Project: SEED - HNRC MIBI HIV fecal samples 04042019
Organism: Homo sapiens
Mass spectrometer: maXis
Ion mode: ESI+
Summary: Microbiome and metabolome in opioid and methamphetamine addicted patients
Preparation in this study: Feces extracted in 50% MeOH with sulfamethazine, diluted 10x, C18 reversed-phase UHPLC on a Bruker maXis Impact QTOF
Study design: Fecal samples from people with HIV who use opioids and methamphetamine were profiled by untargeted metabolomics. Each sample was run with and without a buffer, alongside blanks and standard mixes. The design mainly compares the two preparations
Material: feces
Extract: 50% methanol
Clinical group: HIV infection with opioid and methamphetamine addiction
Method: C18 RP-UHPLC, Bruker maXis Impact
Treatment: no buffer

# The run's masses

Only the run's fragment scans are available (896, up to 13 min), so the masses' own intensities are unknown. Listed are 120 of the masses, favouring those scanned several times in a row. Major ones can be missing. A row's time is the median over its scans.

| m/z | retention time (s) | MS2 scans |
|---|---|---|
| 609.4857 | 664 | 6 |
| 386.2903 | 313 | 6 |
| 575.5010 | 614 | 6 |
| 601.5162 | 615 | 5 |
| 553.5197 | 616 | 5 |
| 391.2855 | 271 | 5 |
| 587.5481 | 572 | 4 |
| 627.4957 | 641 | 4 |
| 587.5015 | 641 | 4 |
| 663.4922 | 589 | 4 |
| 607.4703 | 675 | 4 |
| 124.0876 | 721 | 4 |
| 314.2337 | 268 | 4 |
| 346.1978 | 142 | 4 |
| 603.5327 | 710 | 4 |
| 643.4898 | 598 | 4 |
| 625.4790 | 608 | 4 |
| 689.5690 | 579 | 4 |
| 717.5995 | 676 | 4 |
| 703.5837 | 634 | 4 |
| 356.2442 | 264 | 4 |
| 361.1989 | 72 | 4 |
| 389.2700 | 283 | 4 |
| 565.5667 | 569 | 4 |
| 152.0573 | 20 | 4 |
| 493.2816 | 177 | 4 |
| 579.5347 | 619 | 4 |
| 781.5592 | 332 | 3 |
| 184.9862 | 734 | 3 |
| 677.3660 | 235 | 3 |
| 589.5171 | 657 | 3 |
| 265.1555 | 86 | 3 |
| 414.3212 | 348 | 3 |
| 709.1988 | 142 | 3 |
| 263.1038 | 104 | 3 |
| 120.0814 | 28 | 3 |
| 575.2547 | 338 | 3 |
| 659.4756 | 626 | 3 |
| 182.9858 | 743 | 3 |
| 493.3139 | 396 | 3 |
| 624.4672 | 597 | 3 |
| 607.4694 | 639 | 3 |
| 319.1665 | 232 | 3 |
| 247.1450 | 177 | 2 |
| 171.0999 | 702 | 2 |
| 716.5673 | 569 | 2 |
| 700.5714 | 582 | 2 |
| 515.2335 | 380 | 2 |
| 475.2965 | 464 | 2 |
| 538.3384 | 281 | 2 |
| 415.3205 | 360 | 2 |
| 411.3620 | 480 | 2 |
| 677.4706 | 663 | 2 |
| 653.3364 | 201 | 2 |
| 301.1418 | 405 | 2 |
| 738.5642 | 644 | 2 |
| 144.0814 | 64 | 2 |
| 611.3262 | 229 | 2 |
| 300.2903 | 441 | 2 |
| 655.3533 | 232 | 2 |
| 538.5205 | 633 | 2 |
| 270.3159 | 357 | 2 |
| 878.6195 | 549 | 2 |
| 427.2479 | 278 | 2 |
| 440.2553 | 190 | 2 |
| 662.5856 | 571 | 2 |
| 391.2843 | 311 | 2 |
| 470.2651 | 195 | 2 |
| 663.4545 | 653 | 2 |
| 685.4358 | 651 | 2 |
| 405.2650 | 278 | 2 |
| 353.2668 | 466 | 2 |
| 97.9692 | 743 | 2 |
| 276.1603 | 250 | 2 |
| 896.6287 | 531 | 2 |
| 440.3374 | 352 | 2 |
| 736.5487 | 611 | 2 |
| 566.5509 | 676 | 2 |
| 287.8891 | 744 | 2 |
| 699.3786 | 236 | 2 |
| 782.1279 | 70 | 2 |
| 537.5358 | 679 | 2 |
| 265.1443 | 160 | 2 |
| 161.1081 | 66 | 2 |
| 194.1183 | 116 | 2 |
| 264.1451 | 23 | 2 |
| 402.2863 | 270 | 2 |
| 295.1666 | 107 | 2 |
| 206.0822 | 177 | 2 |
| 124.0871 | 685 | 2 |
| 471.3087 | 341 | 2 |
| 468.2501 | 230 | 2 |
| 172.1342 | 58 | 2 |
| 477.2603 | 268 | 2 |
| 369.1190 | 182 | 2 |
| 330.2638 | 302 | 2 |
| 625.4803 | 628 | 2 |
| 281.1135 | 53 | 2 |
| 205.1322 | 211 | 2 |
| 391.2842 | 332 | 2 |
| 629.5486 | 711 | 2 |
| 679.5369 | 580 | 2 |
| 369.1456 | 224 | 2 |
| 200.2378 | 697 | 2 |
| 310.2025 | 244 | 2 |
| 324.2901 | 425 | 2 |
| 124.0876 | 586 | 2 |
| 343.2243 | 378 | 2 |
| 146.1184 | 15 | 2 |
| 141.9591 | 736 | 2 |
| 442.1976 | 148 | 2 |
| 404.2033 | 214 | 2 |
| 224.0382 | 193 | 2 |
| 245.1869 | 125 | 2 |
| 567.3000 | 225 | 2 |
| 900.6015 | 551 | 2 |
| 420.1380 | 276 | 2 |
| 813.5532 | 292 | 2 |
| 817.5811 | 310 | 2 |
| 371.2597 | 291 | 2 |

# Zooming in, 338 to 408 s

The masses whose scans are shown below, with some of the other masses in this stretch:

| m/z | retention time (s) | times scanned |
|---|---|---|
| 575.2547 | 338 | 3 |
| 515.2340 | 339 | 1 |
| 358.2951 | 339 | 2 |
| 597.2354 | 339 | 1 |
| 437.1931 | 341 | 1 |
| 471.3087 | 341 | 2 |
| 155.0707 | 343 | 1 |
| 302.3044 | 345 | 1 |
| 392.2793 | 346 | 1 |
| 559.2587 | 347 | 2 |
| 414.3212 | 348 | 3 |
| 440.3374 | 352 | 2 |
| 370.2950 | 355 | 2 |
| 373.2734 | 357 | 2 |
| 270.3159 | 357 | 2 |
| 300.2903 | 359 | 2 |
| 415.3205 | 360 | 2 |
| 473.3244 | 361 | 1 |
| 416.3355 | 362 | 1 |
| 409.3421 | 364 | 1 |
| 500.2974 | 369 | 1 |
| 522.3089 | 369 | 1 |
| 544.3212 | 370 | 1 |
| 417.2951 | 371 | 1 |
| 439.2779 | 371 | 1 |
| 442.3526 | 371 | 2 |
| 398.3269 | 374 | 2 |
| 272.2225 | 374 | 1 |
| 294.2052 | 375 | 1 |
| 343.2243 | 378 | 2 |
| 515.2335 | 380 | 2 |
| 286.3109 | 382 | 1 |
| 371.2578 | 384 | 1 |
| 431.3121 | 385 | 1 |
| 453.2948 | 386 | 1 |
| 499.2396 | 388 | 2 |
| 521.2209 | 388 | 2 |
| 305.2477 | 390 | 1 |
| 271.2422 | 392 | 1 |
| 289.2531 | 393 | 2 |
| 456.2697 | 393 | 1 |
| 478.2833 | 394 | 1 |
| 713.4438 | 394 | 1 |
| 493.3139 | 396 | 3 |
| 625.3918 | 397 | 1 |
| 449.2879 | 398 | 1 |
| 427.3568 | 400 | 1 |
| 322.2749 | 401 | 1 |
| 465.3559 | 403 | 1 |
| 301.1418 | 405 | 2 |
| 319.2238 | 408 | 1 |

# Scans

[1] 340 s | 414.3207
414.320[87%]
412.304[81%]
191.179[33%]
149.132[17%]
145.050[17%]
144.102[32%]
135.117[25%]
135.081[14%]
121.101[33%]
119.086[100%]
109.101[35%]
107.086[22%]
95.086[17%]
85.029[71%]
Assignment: acylcarnitine; CAR 16:1;O; C23H43NO5; [M+H]+.
Fragment ions: 85.029 C4H5O2+; 95.086 C7H11+; 107.086 C8H11+; 109.101 C8H13+; 119.086 C9H11+; 121.101 C9H13+; 135.081 C9H11O+; 135.117 C10H15+; 144.102 C7H14NO2+; 145.050 C6H9O4+; 149.132 C11H17+; 191.179 C14H23+; 414.320 C23H44NO5+ (precursor)

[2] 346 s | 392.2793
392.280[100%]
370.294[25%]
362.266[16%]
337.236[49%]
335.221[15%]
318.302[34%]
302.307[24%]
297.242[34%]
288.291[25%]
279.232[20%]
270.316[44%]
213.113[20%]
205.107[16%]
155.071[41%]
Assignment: Tentative composition C23H38NO4+.

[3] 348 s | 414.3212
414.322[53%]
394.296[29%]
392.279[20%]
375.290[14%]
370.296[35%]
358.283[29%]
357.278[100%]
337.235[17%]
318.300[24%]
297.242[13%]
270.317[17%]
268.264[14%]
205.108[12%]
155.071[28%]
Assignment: The ion is C23H44NO5+. This scan alone may not settle the call.

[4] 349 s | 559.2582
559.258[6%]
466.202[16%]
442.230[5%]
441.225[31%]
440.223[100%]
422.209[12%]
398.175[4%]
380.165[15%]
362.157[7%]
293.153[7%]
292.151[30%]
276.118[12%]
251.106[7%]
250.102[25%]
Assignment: Likely formula C33H35FN2O5 ([M+H]+, ion C33H36FN2O5+). (p = 0.98). Class: Pyrroles.
Fragment ions: 250.102 C17H13FN+; 276.118 C19H15FN+; 292.151 C20H19FN+; 559.258 C33H36FN2O5+ (precursor)

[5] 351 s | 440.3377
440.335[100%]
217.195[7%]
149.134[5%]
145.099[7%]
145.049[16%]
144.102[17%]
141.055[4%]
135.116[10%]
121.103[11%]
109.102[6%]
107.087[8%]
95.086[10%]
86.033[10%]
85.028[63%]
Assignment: Lipid: CAR 18:2;O (C25H45NO5, [M+H]+).
Fragment ions: 85.028 C4H5O2+; 95.086 C7H11+; 107.087 C8H11+; 109.102 C8H13+; 121.103 C9H13+; 135.116 C10H15+; 141.055 C7H9O3+; 144.102 C7H14NO2+; 145.049 C6H9O4+; 149.134 C11H17+; 217.195 C16H25+; 440.335 C25H46NO5+ (precursor)

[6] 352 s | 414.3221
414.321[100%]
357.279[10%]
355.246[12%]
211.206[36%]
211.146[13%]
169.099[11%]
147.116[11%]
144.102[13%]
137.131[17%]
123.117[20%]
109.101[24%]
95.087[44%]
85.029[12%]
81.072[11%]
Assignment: The ion is C23H44NO5+. (p = 0.99).
Fragment ions: 81.072 C6H9+; 85.029 C4H5O2+; 95.087 C7H11+; 109.101 C8H13+; 123.117 C9H15+; 144.102 C7H14NO2+; 147.116 C11H15+; 211.206 C14H27O+; 355.246 C20H35O5+ (C3H9N lost); 414.321 C23H44NO5+ (precursor)

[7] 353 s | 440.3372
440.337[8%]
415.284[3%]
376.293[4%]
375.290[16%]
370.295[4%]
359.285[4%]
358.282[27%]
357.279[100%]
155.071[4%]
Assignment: Tentative composition C25H46NO5+. (p = 0.76).
Fragment ions: 155.071 C8H11O3+; 357.279 C24H37O2+; 370.295 C21H40NO4+ (C4H6O lost); 375.290 C24H39O3+; 440.337 C25H46NO5+ (precursor)

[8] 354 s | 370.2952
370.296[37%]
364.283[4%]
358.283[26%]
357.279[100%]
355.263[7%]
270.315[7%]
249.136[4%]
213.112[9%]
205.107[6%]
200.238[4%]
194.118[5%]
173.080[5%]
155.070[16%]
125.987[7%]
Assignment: Tentative composition C21H40NO4+. This scan alone may not settle the call. Much of the strong signal is not assigned to this ion.

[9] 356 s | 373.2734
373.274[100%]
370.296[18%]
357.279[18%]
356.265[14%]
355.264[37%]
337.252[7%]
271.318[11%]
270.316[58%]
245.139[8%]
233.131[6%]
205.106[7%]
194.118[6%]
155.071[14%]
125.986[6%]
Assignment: Tentative composition C24H37O3+.

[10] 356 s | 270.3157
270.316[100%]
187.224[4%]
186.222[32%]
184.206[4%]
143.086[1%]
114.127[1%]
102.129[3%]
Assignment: The ion is C18H40N+. (p = 1.00). Class: Organonitrogen compounds.
Fragment ions: 102.129 C6H16N+; 184.206 C12H26N+ (C6H14 lost); 186.222 C12H28N+ (C6H12 lost); 270.316 C18H40N+ (precursor)

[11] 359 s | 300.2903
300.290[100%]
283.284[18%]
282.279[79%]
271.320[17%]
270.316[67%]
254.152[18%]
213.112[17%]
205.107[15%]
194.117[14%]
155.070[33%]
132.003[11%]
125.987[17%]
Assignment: The ion is C18H38NO2+. Much of the strong signal is not assigned to this ion.

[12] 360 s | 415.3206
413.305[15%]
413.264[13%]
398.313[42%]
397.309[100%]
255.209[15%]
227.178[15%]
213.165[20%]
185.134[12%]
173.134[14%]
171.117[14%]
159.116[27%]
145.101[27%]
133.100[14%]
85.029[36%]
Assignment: C27H46O5, seen as [M+H-2H2O]+. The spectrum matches trihydroxycholestanoic acid, CC(CCCC(C)C1CCC2C3C(O)CC4CC(O)CCC4(C)C3CC(O)C12C)C(=O)O (MSI level 2).
Fragment ions: 133.100 C10H13+; 145.101 C11H13+; 159.116 C12H15+; 171.117 C13H15+; 173.134 C13H17+; 185.134 C14H17+; 213.165 C16H21+; 397.309 C27H41O2+ (H2O lost)

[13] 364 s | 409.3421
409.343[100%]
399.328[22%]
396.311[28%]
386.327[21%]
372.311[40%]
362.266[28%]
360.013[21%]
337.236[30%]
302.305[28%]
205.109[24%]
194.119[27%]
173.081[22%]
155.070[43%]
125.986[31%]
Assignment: The ion is C24H45N2O3+. This scan alone may not settle the call.

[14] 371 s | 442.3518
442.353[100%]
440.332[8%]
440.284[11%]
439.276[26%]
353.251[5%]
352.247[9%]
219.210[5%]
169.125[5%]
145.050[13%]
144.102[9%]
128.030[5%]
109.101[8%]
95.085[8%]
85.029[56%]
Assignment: Fragments are those of a acylcarnitine. Mass fits CAR 18:1;O, C25H47NO5, as [M+H]+.
Fragment ions: 85.029 C4H5O2+; 95.085 C7H11+; 109.101 C8H13+; 144.102 C7H14NO2+; 145.050 C6H9O4+; 219.210 C16H27+; 442.353 C25H48NO5+ (precursor)

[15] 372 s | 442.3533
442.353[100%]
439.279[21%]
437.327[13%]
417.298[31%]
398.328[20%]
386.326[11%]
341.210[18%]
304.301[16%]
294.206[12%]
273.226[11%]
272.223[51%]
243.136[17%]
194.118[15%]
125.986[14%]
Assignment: The ion is C25H48NO5+. This scan alone may not settle the call.

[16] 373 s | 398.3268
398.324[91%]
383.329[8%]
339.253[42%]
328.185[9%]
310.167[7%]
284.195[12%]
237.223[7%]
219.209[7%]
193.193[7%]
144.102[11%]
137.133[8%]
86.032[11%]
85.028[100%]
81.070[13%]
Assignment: Level 3: CAR 16:1 | C23H43NO4 | [M+H]+. Double-bond position and branching are not determined.
Fragment ions: 81.070 C6H9+; 85.028 C4H5O2+; 137.133 C10H17+; 144.102 C7H14NO2+; 237.223 C16H29O+; 339.253 C20H35O4+ (C3H9N lost); 398.324 C23H44NO4+ (precursor)

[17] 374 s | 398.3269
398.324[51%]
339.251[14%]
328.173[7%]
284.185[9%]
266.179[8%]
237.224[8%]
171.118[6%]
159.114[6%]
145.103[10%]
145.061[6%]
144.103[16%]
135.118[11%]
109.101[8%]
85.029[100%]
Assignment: CAR 16:1, C23H43NO4, [M+H]+; acylcarnitine by its class-specific fragments.
Fragment ions: 85.029 C4H5O2+; 109.101 C8H13+; 135.118 C10H15+; 144.103 C7H14NO2+; 145.103 C11H13+; 171.118 C13H15+; 237.224 C16H29O+; 284.185 C15H26NO4+; 339.251 C20H35O4+ (C3H9N lost); 398.324 C23H44NO4+ (precursor)

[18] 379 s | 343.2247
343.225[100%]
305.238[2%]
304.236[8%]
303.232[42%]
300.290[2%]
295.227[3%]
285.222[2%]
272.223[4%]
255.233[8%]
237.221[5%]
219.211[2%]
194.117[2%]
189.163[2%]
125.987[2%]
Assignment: Tentative composition C20H32NaO3+. (p = 0.54).
Fragment ions: 255.233 C16H31O2+ (C4HNaO lost); 343.225 C20H32NaO3+ (precursor)

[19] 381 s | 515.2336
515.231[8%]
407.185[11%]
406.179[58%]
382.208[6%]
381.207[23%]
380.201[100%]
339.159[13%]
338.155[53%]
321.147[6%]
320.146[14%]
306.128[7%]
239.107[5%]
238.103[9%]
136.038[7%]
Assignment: Likely formula C31H31FN2O4 ([M+H]+, ion C31H32FN2O4+). (p = 0.83).
Fragment ions: 136.038 C7H6NO2+; 238.103 C16H13FN+; 515.231 C31H32FN2O4+ (precursor)
Structure candidates for C31H31FN2O4 [M+H]+, most likely first: CC(C)c1c(C(=O)Nc2ccc(O)cc2)c(-c2ccccc2)c(-c2ccc(F)cc2)n1CCCCC(=O)O (in silico) (0.16); something else (0.84)

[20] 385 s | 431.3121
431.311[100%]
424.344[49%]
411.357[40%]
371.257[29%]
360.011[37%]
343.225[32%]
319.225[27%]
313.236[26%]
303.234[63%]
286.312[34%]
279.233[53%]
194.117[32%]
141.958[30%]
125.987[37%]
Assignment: [M+H]+ of C22H42N2O6; a weak lead is N-3-hydroxy-13-methyl-hexadecanoyl glycyl-serine, CC(C)CCCCCCCCCCCC(O)CC(=O)NCC(=O)NC(CO)C(=O)O or something close to it. (p = 0.59). Class: Carboxylic acids and derivatives. This scan alone may not settle the call.
Fragment ions: 194.117 C11H16NO2+; 279.233 C18H31O2+; 286.312 C18H40NO+; 303.234 C20H31O2+; 313.236 C18H33O4+; 343.225 C17H31N2O5+ (C5H12O lost); 371.257 C19H35N2O5+ (C3H8O lost); 431.311 C22H43N2O6+ (precursor)

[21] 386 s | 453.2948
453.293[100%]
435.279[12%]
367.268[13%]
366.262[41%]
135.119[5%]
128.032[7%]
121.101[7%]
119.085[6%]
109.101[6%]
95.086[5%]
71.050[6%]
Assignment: Comes out with scan 20, and together they fit one molecule, C22H42N2O6, as [M+H]+ there and [M+Na]+ here. The ion is then C22H42N2NaO6+.
Fragment ions: 71.050 C4H7O+; 95.086 C7H11+; 109.101 C8H13+; 128.032 C3H7NNaO3+; 453.293 C22H42N2NaO6+ (precursor)
Structure candidates for C22H42N2O6 [M+Na]+, most likely first: N-3-hydroxy-13-methyl-hexadecanoyl glycyl-serine, CC(C)CCCCCCCCCCCC(O)CC(=O)NCC(=O)NC(CO)C(=O)O (0.21); CCCC(C)CCCCCCCCCC(O)CC(=O)NCC(=O)NC(CO)C(=O)O (0.05); CCCCCCCCCCCCCCC(O)CC(=O)NCC(=O)NC(CO)C(=O)O (in silico) (0.05); something else (0.69)

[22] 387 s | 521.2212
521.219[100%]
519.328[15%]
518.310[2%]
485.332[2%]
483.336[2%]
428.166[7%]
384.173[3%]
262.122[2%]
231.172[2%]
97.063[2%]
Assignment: The ion is C31H31FN2NaO3+. Another ion of the same compound would help confirm this.

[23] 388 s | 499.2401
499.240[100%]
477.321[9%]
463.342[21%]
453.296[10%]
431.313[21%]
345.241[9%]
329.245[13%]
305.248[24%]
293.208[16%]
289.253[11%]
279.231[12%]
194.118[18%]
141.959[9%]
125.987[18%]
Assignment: The ion is C31H32FN2O3+. This scan alone may not settle the call.

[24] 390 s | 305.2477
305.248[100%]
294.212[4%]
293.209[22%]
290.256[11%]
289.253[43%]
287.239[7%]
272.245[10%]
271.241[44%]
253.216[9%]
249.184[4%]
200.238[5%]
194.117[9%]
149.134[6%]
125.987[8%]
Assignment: The ion is C20H33O2+.

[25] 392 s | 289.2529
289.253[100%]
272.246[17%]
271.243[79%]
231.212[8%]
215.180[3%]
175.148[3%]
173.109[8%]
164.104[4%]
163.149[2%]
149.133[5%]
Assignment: The ion is C20H33O+. (p = 0.98).
Fragment ions: 149.133 C11H17+; 231.212 C17H27+ (C3H6O lost); 271.243 C20H31+ (H2O lost); 289.253 C20H33O+ (precursor)

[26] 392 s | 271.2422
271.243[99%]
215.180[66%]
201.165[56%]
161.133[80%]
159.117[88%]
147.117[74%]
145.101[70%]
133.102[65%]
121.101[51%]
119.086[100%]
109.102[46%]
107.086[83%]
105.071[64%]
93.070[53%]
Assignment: The ion is C20H31+. (p = 1.00).
Fragment ions: 93.070 C7H9+; 105.071 C8H9+; 107.086 C8H11+; 109.102 C8H13+; 119.086 C9H11+; 121.101 C9H13+; 133.102 C10H13+; 145.101 C11H13+; 147.117 C11H15+; 159.117 C12H15+; 161.133 C12H17+; 201.165 C15H21+ (C5H10 lost); 215.180 C16H23+ (C4H8 lost); 271.243 C20H31+ (precursor)

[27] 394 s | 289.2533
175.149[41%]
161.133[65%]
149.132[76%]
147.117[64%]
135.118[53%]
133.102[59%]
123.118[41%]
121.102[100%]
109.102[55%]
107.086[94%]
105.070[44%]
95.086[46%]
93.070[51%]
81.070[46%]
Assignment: The ion is C20H33O+. (p = 1.00).
Fragment ions: 81.070 C6H9+; 93.070 C7H9+; 95.086 C7H11+; 105.070 C8H9+; 107.086 C8H11+; 109.102 C8H13+; 121.102 C9H13+; 123.118 C9H15+; 133.102 C10H13+; 135.118 C10H15+; 147.117 C11H15+; 149.132 C11H17+; 161.133 C12H17+; 175.149 C13H19+

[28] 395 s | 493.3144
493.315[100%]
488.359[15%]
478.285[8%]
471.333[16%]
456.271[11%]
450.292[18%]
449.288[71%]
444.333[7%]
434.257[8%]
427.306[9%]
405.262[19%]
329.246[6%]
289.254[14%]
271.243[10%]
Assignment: Tentatively CC(C)(C)CC(C)(C)c1ccc(OCCOCCOCCOCCOCCOCCO)cc1 (C26H46O7, [M+Na]+). Another ion of the same compound would help confirm this. (p = 0.60).
Fragment ions: 329.246 C20H34NaO2+; 493.315 C26H46NaO7+ (precursor)

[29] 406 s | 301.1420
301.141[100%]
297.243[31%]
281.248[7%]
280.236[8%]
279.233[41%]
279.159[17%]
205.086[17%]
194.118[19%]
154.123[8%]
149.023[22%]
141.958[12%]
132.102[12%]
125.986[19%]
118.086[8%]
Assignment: The ion is C16H22NaO4+. Another ion of the same compound would help confirm this. Much of the strong signal is not assigned to this ion.

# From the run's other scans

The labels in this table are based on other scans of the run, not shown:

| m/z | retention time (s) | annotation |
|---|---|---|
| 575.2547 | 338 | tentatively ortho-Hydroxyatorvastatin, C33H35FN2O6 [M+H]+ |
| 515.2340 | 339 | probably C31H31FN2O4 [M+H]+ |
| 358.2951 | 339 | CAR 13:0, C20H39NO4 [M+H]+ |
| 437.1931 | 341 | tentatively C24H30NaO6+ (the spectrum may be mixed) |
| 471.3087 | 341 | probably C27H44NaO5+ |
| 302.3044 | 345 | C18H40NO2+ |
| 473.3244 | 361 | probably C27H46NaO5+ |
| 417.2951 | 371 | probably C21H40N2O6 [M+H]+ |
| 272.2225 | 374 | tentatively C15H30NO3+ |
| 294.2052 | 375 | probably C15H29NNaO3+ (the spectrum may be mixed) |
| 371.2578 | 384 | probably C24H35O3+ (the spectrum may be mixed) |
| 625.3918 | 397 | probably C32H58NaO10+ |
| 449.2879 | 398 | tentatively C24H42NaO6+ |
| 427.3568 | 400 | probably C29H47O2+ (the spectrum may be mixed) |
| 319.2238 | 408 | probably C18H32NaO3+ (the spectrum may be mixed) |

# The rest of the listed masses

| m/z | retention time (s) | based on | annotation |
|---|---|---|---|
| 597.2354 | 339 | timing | probably [M+Na]+ of the molecule that gives 575.2547 (tentatively ortho-Hydroxyatorvastatin) |
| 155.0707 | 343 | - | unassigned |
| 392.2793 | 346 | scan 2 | tentatively C23H38NO4+ |
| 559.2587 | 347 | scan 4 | probably C33H35FN2O5 [M+H]+ |
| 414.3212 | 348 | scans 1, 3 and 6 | CAR 16:1;O, C23H43NO5 [M+H]+ |
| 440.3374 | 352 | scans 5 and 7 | CAR 18:2;O, C25H45NO5 [M+H]+ |
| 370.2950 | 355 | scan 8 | tentatively C21H40NO4+ (the spectrum may be mixed) |
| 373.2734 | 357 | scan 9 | tentatively C24H37O3+ |
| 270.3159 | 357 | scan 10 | C18H40N+ |
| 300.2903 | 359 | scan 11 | probably C18H38NO2+ (the spectrum may be mixed) |
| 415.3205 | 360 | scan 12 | putatively trihydroxycholestanoic acid, C27H46O5 [M+H-2H2O]+ |
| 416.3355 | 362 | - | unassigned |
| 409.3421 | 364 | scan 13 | probably C24H45N2O3+ |
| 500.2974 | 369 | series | probably an ethoxylated polymer, in a series 44.026 Da apart in neutral mass |
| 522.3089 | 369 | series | probably an ethoxylated polymer, in a series 44.026 Da apart in neutral mass |
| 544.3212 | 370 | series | probably an ethoxylated polymer, in a series 44.026 Da apart in neutral mass |
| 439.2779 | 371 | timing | probably [M+Na]+ of the molecule that gives 417.2951 (C21H40N2O6) |
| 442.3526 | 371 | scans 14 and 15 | CAR 18:1;O, C25H47NO5 [M+H]+ |
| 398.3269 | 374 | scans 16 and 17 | CAR 16:1, C23H43NO4 [M+H]+ |
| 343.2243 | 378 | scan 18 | tentatively C20H32NaO3+ |
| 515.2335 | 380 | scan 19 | probably C31H31FN2O4 [M+H]+ |
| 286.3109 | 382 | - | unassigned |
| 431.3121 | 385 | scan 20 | tentatively N-3-hydroxy-13-methyl-hexadecanoyl glycyl-serine or an isomer, C22H42N2O6 [M+H]+ |
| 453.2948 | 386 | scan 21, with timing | probably [M+Na]+ of the molecule that gives 431.3121 (C22H42N2O6) |
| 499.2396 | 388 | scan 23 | probably C31H32FN2O3+ |
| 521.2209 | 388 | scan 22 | probably C31H31FN2NaO3+ |
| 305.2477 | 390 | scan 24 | probably C20H33O2+ |
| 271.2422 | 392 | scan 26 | C20H31+ |
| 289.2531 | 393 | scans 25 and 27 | C20H33O+ |
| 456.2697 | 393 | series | probably an ethoxylated polymer, in a series 44.026 Da apart in neutral mass |
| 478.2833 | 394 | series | probably an ethoxylated polymer, in a series 44.026 Da apart in neutral mass |
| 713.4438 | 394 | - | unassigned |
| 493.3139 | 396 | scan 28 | tentatively CC(C)(C)CC(C)(C)c1ccc(OCCOCCOCCOCCOCCOCCO)cc1, C26H46O7 [M+Na]+, usually a lab contaminant |
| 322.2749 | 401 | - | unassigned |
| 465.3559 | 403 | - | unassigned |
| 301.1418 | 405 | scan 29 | probably C16H22NaO4+ (the spectrum may be mixed) |

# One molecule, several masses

- At 338 s, 2 masses probably come from one molecule, tentatively ortho-Hydroxyatorvastatin (C33H35FN2O6): 575.2547 [M+H]+ and 597.2354 [M+Na]+.
- At 371 s, 2 masses probably come from one molecule, C21H40N2O6: 417.2951 [M+H]+ and 439.2779 [M+Na]+.
- At 385 s, 2 masses probably come from one molecule, tentatively N-3-hydroxy-13-methyl-hexadecanoyl glycyl-serine or an isomer (C22H42N2O6): 431.3121 [M+H]+ and 453.2948 [M+Na]+.